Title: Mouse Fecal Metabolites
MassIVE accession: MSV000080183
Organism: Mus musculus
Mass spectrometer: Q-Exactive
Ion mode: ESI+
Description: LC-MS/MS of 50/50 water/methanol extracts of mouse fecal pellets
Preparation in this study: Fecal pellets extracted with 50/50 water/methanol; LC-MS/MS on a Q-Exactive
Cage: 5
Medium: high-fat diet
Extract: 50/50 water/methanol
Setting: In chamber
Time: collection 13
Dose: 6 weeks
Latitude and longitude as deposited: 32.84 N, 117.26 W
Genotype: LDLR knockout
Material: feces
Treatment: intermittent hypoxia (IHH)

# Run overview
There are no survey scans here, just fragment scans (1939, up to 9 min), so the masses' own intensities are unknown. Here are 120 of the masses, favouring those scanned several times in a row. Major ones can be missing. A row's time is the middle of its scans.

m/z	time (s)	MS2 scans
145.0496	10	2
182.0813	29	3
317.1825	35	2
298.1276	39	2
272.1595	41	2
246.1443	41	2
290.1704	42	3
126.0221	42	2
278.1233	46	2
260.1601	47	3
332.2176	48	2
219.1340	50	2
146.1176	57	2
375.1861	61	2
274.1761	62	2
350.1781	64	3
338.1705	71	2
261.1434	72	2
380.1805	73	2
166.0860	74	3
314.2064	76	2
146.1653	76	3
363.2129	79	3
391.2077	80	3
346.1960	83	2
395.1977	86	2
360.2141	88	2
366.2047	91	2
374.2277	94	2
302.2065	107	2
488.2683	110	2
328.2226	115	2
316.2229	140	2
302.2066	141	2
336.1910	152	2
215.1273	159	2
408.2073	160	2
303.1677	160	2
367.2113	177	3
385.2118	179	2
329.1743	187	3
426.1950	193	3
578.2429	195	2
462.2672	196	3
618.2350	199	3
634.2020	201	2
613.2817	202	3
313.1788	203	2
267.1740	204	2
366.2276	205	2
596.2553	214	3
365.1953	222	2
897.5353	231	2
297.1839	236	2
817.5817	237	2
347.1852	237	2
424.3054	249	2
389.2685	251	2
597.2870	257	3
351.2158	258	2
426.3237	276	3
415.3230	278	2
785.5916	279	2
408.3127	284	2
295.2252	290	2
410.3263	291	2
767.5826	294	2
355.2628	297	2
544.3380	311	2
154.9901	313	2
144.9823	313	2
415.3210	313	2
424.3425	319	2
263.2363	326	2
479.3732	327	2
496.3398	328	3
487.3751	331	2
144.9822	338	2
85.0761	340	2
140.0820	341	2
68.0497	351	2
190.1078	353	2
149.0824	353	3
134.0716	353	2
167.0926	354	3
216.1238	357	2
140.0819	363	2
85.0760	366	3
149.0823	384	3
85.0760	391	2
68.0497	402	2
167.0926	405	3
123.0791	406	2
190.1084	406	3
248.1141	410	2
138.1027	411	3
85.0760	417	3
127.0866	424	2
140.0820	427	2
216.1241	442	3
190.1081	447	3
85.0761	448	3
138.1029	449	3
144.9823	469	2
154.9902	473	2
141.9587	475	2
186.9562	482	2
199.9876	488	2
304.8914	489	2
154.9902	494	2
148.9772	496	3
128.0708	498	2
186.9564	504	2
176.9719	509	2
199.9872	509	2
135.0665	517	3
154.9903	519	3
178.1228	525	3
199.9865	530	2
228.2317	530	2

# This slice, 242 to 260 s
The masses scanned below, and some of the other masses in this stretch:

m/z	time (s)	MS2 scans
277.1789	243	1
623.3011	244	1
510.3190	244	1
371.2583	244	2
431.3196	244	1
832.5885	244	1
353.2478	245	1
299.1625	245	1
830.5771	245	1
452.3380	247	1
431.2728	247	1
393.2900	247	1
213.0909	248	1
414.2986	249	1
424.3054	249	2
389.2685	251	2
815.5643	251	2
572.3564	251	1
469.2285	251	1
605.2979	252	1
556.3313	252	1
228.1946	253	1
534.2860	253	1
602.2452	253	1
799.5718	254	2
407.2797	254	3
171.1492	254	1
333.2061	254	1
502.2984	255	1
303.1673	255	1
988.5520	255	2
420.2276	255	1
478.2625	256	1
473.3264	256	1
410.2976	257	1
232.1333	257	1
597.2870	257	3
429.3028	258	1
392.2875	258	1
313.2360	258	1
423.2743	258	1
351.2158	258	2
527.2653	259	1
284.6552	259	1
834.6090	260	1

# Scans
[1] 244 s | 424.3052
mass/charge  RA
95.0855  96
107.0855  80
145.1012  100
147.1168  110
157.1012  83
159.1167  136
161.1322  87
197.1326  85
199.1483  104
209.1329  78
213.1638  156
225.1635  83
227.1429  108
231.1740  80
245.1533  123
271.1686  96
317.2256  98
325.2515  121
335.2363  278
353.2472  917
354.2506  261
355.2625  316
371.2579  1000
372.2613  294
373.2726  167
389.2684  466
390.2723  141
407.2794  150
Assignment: Tentatively 3-alpha-7-beta-12-keto, CC(CCC(=O)O)C1CCC2C3C(O)CC4CC(O)CCC4(C)C3CC(=O)C12C (C24H38O5, [M+NH4]+).
Ranked candidates for C24H38O5 [M+NH4]+:
  0.54 3-alpha-7-beta-12-keto, CC(CCC(=O)O)C1CCC2C3C(O)CC4CC(O)CCC4(C)C3CC(=O)C12C
  0.09 3alpha,12beta-Dihydroxy-11-oxo-5beta-cholan-24-oic Acid, CC(CCC(=O)O)C1CCC2C3CCC4CC(O)CCC4(C)C3C(=O)C(O)C12C
  0.07 3alpha,9alpha-Dihydroxy-11-oxo-5beta-cholan-24-oic Acid, CC(CCC(=O)O)C1CCC2C3CCC4CC(O)CCC4(C)C3(O)C(=O)CC12C
  0.05 CC(CCC(=O)O)C1CC(=O)C2C3CCC4CC(O)CCC4(C)C3CC(O)C12C
  0.04 CC(CCC(=O)O)C1CCC2C3C(=O)CC4CC(O)CCC4(C)C3C(O)CC12C
  0.21 other
Annotated peaks:
  407.2794: C24H39O5+ (loss of NH3)
  389.2684: C24H37O4+ (loss of H2O + NH3)
  371.2579: C24H35O3+ (loss of 2 H2O + NH3)
  353.2472: C24H33O2+
  335.2363: C24H31O+
  325.2515: C23H33O+
  231.1740: C16H23O+ (loss of C8H19NO4)
  227.1429: C16H19O+
  225.1635: C17H21+
  213.1638: C16H21+
  209.1329: C16H17+
  199.1483: C15H19+
  197.1326: C15H17+
  161.1322: C12H17+
  159.1167: C12H15+
  157.1012: C12H13+
  147.1168: C11H15+
  145.1012: C11H13+
  107.0855: C8H11+
  95.0855: C7H11+

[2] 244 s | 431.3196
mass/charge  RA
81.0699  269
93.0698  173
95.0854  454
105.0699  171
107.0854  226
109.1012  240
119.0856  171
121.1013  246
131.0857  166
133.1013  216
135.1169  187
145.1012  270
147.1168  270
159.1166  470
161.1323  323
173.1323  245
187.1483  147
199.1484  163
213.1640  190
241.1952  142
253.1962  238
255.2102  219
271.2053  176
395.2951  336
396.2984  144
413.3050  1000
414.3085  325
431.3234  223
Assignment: By mass alone: 173.1323 C13H17+, 161.1323 C12H17+, 159.1166 C12H15+, 147.1168 C11H15+, 145.1012 C11H13+, 135.1169 C10H15+, 133.1013 C10H13+, 131.0857 C10H11+, 121.1013 C9H13+, 119.0856 C9H11+, 109.1012 C8H13+, 107.0854 C8H11+, 105.0699 C8H9+, 95.0854 C7H11+, 93.0698 C7H9+, 81.0699 C6H9+.

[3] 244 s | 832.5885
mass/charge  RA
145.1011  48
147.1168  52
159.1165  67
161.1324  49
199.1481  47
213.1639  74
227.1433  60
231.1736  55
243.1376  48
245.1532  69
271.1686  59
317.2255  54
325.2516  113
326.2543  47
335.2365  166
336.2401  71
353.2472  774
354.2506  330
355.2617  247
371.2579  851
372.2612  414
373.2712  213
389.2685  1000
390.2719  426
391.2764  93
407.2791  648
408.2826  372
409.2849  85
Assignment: By mass alone: 159.1165 C12H15+, 147.1168 C11H15+.

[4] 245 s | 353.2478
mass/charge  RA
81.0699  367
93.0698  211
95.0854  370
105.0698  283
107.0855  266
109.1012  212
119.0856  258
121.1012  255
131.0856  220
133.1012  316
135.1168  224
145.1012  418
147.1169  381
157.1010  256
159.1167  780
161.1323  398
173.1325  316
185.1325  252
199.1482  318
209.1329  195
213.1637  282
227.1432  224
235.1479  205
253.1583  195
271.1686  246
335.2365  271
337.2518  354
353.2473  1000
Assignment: The ion is C24H33O2+. A better scan would help confirm this.
Annotated peaks:
  353.2473: C24H33O2+ precursor
  335.2365: C24H31O+ (loss of H2O)
  271.1686: C18H23O2+ (loss of C6H10)
  253.1583: C18H21O+ (loss of C6H12O)
  235.1479: C18H19+ (loss of C6H14O2)
  227.1432: C16H19O+ (loss of C8H14O)
  213.1637: C16H21+ (loss of C8H12O2)
  209.1329: C16H17+ (loss of C8H16O2)
  199.1482: C15H19+ (loss of C9H14O2)
  185.1325: C14H17+ (loss of C10H16O2)
  173.1325: C13H17+ (loss of C11H16O2)
  161.1323: C12H17+ (loss of C12H16O2)
  159.1167: C12H15+ (loss of C12H18O2)
  157.1010: C12H13+ (loss of C12H20O2)
  147.1169: C11H15+
  145.1012: C11H13+
  135.1168: C10H15+
  133.1012: C10H13+
  131.0856: C10H11+
  121.1012: C9H13+
  119.0856: C9H11+
  109.1012: C8H13+
  107.0855: C8H11+
  105.0698: C8H9+
  95.0854: C7H11+
  93.0698: C7H9+
  81.0699: C6H9+

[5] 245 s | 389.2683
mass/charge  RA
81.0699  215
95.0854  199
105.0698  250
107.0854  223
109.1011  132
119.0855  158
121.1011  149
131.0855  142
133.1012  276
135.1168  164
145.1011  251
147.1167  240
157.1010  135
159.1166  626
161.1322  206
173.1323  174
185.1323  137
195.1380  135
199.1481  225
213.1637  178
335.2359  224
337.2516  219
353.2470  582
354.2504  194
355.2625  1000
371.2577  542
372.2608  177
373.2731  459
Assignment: Comes out with scan 1, and the two masses fit one molecule, C24H38O5, as [M+NH4]+ there and [M+H-H2O]+ here. That would make the ion C24H37O4+.
Annotated peaks:
  371.2577: C24H35O3+ (loss of H2O)
  353.2470: C24H33O2+ (loss of 2 H2O)
  335.2359: C24H31O+ (loss of 3 H2O)
  213.1637: C16H21+ (loss of C8H16O4)
  199.1481: C15H19+ (loss of C9H18O4)
  195.1380: C12H19O2+ (loss of C12H18O2)
  185.1323: C14H17+
  173.1323: C13H17+
  161.1322: C12H17+
  159.1166: C12H15+
  157.1010: C12H13+
  147.1167: C11H15+
  145.1011: C11H13+
  135.1168: C10H15+
  133.1012: C10H13+
  131.0855: C10H11+
  121.1011: C9H13+
  119.0855: C9H11+
  109.1011: C8H13+
  107.0854: C8H11+
  105.0698: C8H9+
  95.0854: C7H11+
  81.0699: C6H9+

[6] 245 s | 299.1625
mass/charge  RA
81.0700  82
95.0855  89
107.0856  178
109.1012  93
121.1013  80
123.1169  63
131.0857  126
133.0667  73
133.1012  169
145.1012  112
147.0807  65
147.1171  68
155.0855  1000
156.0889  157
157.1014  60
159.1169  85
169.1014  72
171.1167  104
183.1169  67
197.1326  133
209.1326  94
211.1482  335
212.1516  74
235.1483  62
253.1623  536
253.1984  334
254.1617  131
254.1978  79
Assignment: By mass alone: 171.1167 C13H15+, 169.1014 C13H13+, 159.1169 C12H15+, 157.1014 C12H13+, 155.0855 C12H11+, 147.1171 C11H15+, 145.1012 C11H13+, 133.1012 C10H13+, 131.0857 C10H11+, 123.1169 C9H15+, 121.1013 C9H13+, 109.1012 C8H13+, 107.0856 C8H11+, 95.0855 C7H11+, 81.0700 C6H9+.

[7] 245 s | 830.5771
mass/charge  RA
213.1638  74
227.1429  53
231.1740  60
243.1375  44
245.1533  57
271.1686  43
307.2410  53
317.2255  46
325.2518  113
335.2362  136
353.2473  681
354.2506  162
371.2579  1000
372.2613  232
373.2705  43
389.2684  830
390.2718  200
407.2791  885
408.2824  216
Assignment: Elutes with scan 1, and the two masses fit one molecule, C24H38O5, as [M+NH4]+ there and [2M+NH4]+ here. Going by this scan only: Likely 3-Dehydrocholic acid, CC(CCC(=O)O)C1CCC2C3C(O)CC4CC(=O)CCC4(C)C3CC(O)C12C or a close isomer (C24H38O5, [2M+NH4]+). Likely class: Steroids and steroid derivatives. This ion alone may not settle the call.
Annotated peaks:
  407.2791: C24H39O5+
  389.2684: C24H37O4+
  371.2579: C24H35O3+
  353.2473: C24H33O2+
  335.2362: C24H31O+
  325.2518: C23H33O+
  317.2255: C24H29+
  307.2410: C23H31+
  271.1686: C18H23O2+
  245.1533: C16H21O2+
  243.1375: C16H19O2+
  231.1740: C16H23O+
  227.1429: C16H19O+
  213.1638: C16H21+

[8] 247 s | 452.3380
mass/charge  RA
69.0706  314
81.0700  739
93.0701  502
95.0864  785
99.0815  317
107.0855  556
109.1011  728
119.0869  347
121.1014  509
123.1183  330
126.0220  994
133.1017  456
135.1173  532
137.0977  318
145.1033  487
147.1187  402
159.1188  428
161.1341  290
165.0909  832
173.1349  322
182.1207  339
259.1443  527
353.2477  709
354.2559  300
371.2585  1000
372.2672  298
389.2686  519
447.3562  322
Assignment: Tentative composition C26H46NO5+.
Annotated peaks:
  389.2686: C24H37O4+
  372.2672: C24H36O3+•
  371.2585: C24H35O3+
  354.2559: C24H34O2+•
  353.2477: C24H33O2+
  165.0909: C10H13O2+
  135.1173: C10H15+
  133.1017: C10H13+
  121.1014: C9H13+
  109.1011: C8H13+
  107.0855: C8H11+
  99.0815: C6H11O+
  95.0864: C7H11+
  93.0701: C7H9+
  81.0700: C6H9+
  69.0706: C5H9+

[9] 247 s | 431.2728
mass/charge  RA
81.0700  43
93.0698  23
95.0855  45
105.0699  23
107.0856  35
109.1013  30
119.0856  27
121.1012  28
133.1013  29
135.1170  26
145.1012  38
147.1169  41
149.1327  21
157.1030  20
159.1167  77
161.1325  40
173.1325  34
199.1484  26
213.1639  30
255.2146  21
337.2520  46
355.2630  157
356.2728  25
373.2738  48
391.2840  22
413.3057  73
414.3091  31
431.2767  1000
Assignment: By mass alone: 173.1325 C13H17+, 161.1325 C12H17+, 159.1167 C12H15+, 149.1327 C11H17+, 147.1169 C11H15+, 145.1012 C11H13+, 135.1170 C10H15+, 133.1013 C10H13+, 121.1012 C9H13+, 119.0856 C9H11+, 109.1013 C8H13+, 107.0856 C8H11+, 105.0699 C8H9+, 95.0855 C7H11+, 93.0698 C7H9+, 81.0700 C6H9+.

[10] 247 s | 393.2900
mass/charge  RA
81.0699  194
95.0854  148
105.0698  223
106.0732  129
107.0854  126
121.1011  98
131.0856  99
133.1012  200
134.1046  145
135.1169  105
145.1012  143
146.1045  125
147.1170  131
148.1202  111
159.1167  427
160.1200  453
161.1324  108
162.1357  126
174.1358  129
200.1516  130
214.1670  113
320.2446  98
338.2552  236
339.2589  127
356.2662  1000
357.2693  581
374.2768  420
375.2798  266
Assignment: Neutral losses: H2O to 375.2798, 2 H2O to 357.2693, 3 H2O to 339.2589. By mass alone: 161.1324 C12H17+, 159.1167 C12H15+, 147.1170 C11H15+, 145.1012 C11H13+, 135.1169 C10H15+, 133.1012 C10H13+, 131.0856 C10H11+, 121.1011 C9H13+, 107.0854 C8H11+, 105.0698 C8H9+, 95.0854 C7H11+, 81.0699 C6H9+.

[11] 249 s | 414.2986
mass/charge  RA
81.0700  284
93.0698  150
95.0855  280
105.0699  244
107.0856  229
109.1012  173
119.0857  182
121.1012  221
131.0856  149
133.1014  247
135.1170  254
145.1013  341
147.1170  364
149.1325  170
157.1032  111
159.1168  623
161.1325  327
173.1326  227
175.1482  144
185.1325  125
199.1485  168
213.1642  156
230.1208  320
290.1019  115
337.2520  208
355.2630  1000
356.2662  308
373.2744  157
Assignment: [M+H-2H2O]+ of C26H43NO5; a weak lead is Glycoursodeoxycholic acid, CC(CCC(=O)NCC(=O)O)C1CCC2C3C(O)CC4CC(O)CCC4(C)C3CCC12C or something close to it.
Ranked candidates:
  0.20 Glycoursodeoxycholic acid, CC(CCC(=O)NCC(=O)O)C1CCC2C3C(O)CC4CC(O)CCC4(C)C3CCC12C as [M+H-2H2O]+
  0.08 Glycohyodeoxycholic acid, CC(CCC(=O)NCC(=O)O)C1CCC2C3CC(O)C4CC(O)CCC4(C)C3CCC12C as [M+H-2H2O]+
  0.07 CC(CCC(=O)O)C1CCC2C3C(O)CC4CC(OC(=O)CN)CCC4(C)C3CCC12C as [M+H-2H2O]+
  0.04 CC(CCC(=O)NCC(=O)O)C1CCC2C3CC=C4CC(O)CCC4(C)C3CCC12C as [M+H-H2O]+
  0.61 other
Annotated peaks:
  373.2744: C24H37O3+ (loss of C2H3N)
  355.2630: C24H35O2+ (loss of C2H5NO)
  337.2520: C24H33O+ (loss of C2H7NO2)
  213.1642: C16H21+
  199.1485: C15H19+
  185.1325: C14H17+
  175.1482: C13H19+
  173.1326: C13H17+
  161.1325: C12H17+
  159.1168: C12H15+
  149.1325: C11H17+
  147.1170: C11H15+
  145.1013: C11H13+
  135.1170: C10H15+
  133.1014: C10H13+
  131.0856: C10H11+
  121.1012: C9H13+
  119.0857: C9H11+
  109.1012: C8H13+
  107.0856: C8H11+
  105.0699: C8H9+
  95.0855: C7H11+
  93.0698: C7H9+
  81.0700: C6H9+

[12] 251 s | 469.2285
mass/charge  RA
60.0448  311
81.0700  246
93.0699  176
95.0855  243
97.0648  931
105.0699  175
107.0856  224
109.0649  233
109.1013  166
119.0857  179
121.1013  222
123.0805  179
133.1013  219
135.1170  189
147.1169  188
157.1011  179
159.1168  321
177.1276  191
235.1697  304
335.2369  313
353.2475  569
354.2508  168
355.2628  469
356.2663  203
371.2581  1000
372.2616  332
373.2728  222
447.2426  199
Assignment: Ion C24H37O7S+, likely [M+H]+ of C24H36O7S; structure open. Likely class: Steroids and steroid derivatives.
Annotated peaks:
  373.2728: C24H37O3+ (loss of O4S)
  371.2581: C24H35O3+ (loss of H2O4S)
  235.1697: C15H23O2+
  177.1276: C12H17O+
  159.1168: C12H15+
  157.1011: C12H13+
  147.1169: C11H15+
  135.1170: C10H15+
  133.1013: C10H13+
  123.0805: C8H11O+
  121.1013: C9H13+
  119.0857: C9H11+
  109.1013: C8H13+
  109.0649: C7H9O+
  107.0856: C8H11+
  105.0699: C8H9+
  97.0648: C6H9O+
  95.0855: C7H11+
  93.0699: C7H9+
  81.0700: C6H9+

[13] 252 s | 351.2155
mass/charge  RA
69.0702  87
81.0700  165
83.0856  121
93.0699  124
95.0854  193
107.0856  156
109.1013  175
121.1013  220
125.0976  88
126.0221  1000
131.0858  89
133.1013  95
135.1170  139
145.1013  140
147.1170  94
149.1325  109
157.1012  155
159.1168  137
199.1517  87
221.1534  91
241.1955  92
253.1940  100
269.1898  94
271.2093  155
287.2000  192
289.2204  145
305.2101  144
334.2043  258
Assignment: The ion is C20H31O5+.
Annotated peaks:
  305.2101: C19H29O3+ (loss of CH2O2)
  287.2000: C19H27O2+ (loss of CH2O2 + H2O)
  269.1898: C19H25O+
  253.1940: C19H25+
  241.1955: C18H25+ (loss of C2H6O5)
  221.1534: C14H21O2+ (loss of C6H10O3)
  159.1168: C12H15+ (loss of C8H16O5)
  157.1012: C12H13+ (loss of C8H18O5)
  149.1325: C11H17+
  147.1170: C11H15+
  145.1013: C11H13+
  135.1170: C10H15+
  133.1013: C10H13+
  131.0858: C10H11+
  121.1013: C9H13+
  109.1013: C8H13+
  107.0856: C8H11+
  95.0854: C7H11+
  93.0699: C7H9+
  83.0856: C6H11+
  81.0700: C6H9+
  69.0702: C5H9+

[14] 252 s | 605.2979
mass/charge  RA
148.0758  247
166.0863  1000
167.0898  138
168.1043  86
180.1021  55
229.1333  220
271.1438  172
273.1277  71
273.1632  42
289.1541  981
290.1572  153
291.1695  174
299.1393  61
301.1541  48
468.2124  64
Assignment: Ion C33H41N4O7+, likely [M+H]+ of C33H40N4O7; structure open. Likely class: Tetrapyrroles and derivatives.
Annotated peaks:
  468.2124: C25H30N3O6+ (loss of C8H11NO)
  301.1541: C17H21N2O3+
  299.1393: C17H19N2O3+
  291.1695: C16H23N2O3+
  289.1541: C16H21N2O3+
  273.1632: C21H21+
  273.1277: C20H17O+
  271.1438: C16H19N2O2+
  229.1333: C14H17N2O+
  180.1021: C10H14NO2+
  166.0863: C9H12NO2+
  148.0758: C9H10NO+

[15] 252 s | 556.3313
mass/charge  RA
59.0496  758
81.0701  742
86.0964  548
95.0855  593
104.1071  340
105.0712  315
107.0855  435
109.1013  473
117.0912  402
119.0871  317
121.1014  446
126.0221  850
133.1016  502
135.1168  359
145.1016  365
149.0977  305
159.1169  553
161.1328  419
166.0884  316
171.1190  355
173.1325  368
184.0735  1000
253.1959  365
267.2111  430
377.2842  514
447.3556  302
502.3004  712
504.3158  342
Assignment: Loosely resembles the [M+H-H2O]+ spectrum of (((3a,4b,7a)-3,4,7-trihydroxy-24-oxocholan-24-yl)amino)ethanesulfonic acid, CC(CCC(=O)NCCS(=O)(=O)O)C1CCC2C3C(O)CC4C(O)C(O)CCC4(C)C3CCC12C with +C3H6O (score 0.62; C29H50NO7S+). Formula candidates: C29H50NO7S+ 0.17. Neutral losses: 3 H2O to 502.3004. By mass alone: 173.1325 C13H17+, 161.1328 C12H17+, 159.1169 C12H15+, 145.1016 C11H13+, 135.1168 C10H15+, 133.1016 C10H13+, 121.1014 C9H13+, 109.1013 C8H13+, 107.0855 C8H11+, 104.1071 C5H14NO+, 95.0855 C7H11+, 86.0964 C5H12N+, 81.0701 C6H9+, 59.0496 C3H7O+. Possible markers: 104.1071 (choline).

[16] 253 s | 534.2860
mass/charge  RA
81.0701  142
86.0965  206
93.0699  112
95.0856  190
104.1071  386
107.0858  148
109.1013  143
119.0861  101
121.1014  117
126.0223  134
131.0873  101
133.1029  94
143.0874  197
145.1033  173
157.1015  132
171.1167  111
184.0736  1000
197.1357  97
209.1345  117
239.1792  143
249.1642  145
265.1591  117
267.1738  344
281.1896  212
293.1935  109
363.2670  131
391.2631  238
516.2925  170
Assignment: By mass alone: 171.1167 C13H15+, 157.1015 C12H13+, 121.1014 C9H13+, 119.0861 C9H11+, 109.1013 C8H13+, 107.0858 C8H11+, 104.1071 C5H14NO+, 95.0856 C7H11+, 93.0699 C7H9+, 86.0965 C5H12N+, 81.0701 C6H9+. Possible markers: 104.1071 (choline).

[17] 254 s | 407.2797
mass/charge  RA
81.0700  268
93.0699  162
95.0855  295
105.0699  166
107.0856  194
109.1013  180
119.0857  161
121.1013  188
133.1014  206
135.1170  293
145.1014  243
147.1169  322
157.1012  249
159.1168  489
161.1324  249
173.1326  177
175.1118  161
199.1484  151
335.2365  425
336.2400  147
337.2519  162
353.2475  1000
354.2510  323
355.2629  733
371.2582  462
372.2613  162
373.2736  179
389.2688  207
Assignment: Elutes with scan 1, and together they fit one molecule, C24H38O5, as [M+NH4]+ there and [M+H]+ here. Going by this scan only: Level 3: C24H38O5 | [M+H]+ | CC(CCC(=O)O)C1CCC2C3C(=O)C(O)C4CC(O)CCC4(C)C3CCC12C or isomer.
Annotated peaks:
  389.2688: C24H37O4+ (loss of H2O)
  371.2582: C24H35O3+ (loss of 2 H2O)
  353.2475: C24H33O2+ (loss of 3 H2O)
  335.2365: C24H31O+
  199.1484: C15H19+
  175.1118: C12H15O+
  173.1326: C13H17+
  161.1324: C12H17+
  159.1168: C12H15+
  157.1012: C12H13+
  147.1169: C11H15+
  145.1014: C11H13+
  135.1170: C10H15+
  133.1014: C10H13+
  121.1013: C9H13+
  119.0857: C9H11+
  109.1013: C8H13+
  107.0856: C8H11+
  105.0699: C8H9+
  95.0855: C7H11+
  93.0699: C7H9+
  81.0700: C6H9+

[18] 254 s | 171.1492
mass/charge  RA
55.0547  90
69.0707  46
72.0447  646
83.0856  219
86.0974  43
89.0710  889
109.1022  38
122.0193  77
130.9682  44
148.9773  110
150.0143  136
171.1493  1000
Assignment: Tentatively 3-Cyclohexyl-1,1-dimethylurea, CN(C)C(=O)NC1CCCCC1 (C9H18N2O, [M+H]+).
Ranked candidates for C9H18N2O [M+H]+:
  0.62 3-Cyclohexyl-1,1-dimethylurea, CN(C)C(=O)NC1CCCCC1
  0.38 other
Annotated peaks:
  171.1493: C9H19N2O+ precursor
  109.1022: C8H13+ (loss of CH6N2O)
  89.0710: C3H9N2O+ (loss of C6H10)
  86.0974: C5H12N+ (loss of C4H7NO)
  83.0856: C6H11+ (loss of C3H8N2O)
  72.0447: C3H6NO+ (loss of C6H13N)
  69.0707: C5H9+ (loss of C4H10N2O)
  55.0547: C4H7+ (loss of C5H12N2O)

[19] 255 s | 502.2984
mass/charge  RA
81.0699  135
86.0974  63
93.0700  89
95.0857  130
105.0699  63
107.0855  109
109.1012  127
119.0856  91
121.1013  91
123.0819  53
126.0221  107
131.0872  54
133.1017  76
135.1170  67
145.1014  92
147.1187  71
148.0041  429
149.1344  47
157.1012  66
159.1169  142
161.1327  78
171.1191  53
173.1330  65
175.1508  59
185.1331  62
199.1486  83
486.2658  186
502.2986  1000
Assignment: Tentative composition C29H44NO4S+. May be an in-source fragment.
Annotated peaks:
  502.2986: C29H44NO4S+ precursor
  486.2658: C28H40NO4S+ (loss of CH4)
  199.1486: C15H19+
  185.1331: C14H17+
  175.1508: C10H23S+
  173.1330: C13H17+
  171.1191: C10H19S+
  161.1327: C12H17+
  159.1169: C12H15+
  157.1012: C12H13+
  145.1014: C11H13+
  135.1170: C10H15+
  133.1017: C10H13+
  126.0221: C2H8NO3S+
  121.1013: C9H13+
  119.0856: C9H11+
  109.1012: C8H13+
  107.0855: C8H11+
  105.0699: C8H9+
  95.0857: C7H11+
  93.0700: C7H9+
  86.0974: C5H12N+
  81.0699: C6H9+

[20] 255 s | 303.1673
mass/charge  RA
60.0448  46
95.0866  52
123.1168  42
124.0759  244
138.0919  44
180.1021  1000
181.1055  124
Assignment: Ion C17H23N2O3+, likely [M+H]+ of C17H22N2O3; structure open.
Annotated peaks:
  180.1021: C10H14NO2+ (loss of C7H9NO)
  138.0919: C8H12NO+ (loss of C9H11NO2)
  124.0759: C7H10NO+ (loss of C10H13NO2)
  123.1168: C9H15+ (loss of C8H8N2O3)
  95.0866: C7H11+
  60.0448: C2H6NO+

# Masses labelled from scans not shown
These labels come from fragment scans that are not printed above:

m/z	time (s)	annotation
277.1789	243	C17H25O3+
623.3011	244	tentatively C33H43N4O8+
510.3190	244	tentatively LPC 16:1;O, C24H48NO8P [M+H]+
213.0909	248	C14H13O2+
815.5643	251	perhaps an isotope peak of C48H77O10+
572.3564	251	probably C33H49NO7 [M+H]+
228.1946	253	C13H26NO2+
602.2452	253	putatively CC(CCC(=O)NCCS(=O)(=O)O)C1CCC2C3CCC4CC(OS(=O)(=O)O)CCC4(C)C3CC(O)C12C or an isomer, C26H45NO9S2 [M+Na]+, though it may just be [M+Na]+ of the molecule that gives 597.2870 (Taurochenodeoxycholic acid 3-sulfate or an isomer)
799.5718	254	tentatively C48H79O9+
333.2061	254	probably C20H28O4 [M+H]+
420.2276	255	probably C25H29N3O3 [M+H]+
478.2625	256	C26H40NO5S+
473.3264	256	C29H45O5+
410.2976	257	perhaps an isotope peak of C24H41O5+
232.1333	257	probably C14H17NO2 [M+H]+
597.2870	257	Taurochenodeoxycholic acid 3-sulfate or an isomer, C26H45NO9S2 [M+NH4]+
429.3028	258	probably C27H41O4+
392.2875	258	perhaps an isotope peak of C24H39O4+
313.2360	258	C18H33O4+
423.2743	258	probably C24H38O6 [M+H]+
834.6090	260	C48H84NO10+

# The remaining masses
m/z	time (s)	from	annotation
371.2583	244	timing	probably [M+H-2H2O]+ of the molecule that gives 830.5771 (likely 3-Dehydrocholic acid or an isomer)
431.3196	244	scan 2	unknown
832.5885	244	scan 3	unknown
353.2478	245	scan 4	probably C24H33O2+
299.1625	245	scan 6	unknown
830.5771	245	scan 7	likely 3-Dehydrocholic acid or an isomer, C24H38O5 [2M+NH4]+
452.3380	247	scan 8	tentatively C26H46NO5+
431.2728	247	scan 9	unknown
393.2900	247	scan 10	unknown
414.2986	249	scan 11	tentatively Glycoursodeoxycholic acid or an isomer, C26H43NO5 [M+H-2H2O]+
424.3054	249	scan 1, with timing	tentatively 3-alpha-7-beta-12-keto, C24H38O5 [M+NH4]+, though it may just be [M+NH4]+ of the molecule that gives 830.5771 (likely 3-Dehydrocholic acid or an isomer)
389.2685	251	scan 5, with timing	probably [M+H-H2O]+ of the molecule that gives 407.2797 (C24H38O5)
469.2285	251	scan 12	probably C24H36O7S [M+H]+
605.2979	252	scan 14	probably C33H40N4O7 [M+H]+
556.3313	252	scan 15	unknown
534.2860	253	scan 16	unknown
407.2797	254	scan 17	tentatively CC(CCC(=O)O)C1CCC2C3C(=O)C(O)C4CC(O)CCC4(C)C3CCC12C or an isomer, C24H38O5 [M+H]+
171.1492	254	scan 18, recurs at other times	tentatively 3-Cyclohexyl-1,1-dimethylurea, C9H18N2O [M+H]+ (perhaps background, or a peak's tail)
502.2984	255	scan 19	tentatively C29H44NO4S+
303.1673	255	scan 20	probably C17H22N2O3 [M+H]+
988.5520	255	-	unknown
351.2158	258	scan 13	C20H31O5+
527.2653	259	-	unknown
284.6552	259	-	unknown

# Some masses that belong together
- At 245 s, 2 masses probably come from one molecule, likely 3-Dehydrocholic acid or an isomer (C24H38O5): 830.5771 [2M+NH4]+ and 371.2583 [M+H-2H2O]+.
- At 254 s, 2 masses probably come from one molecule, tentatively CC(CCC(=O)O)C1CCC2C3C(=O)C(O)C4CC(O)CCC4(C)C3CCC12C or an isomer (C24H38O5): 407.2797 [M+H]+ and 389.2685 [M+H-H2O]+.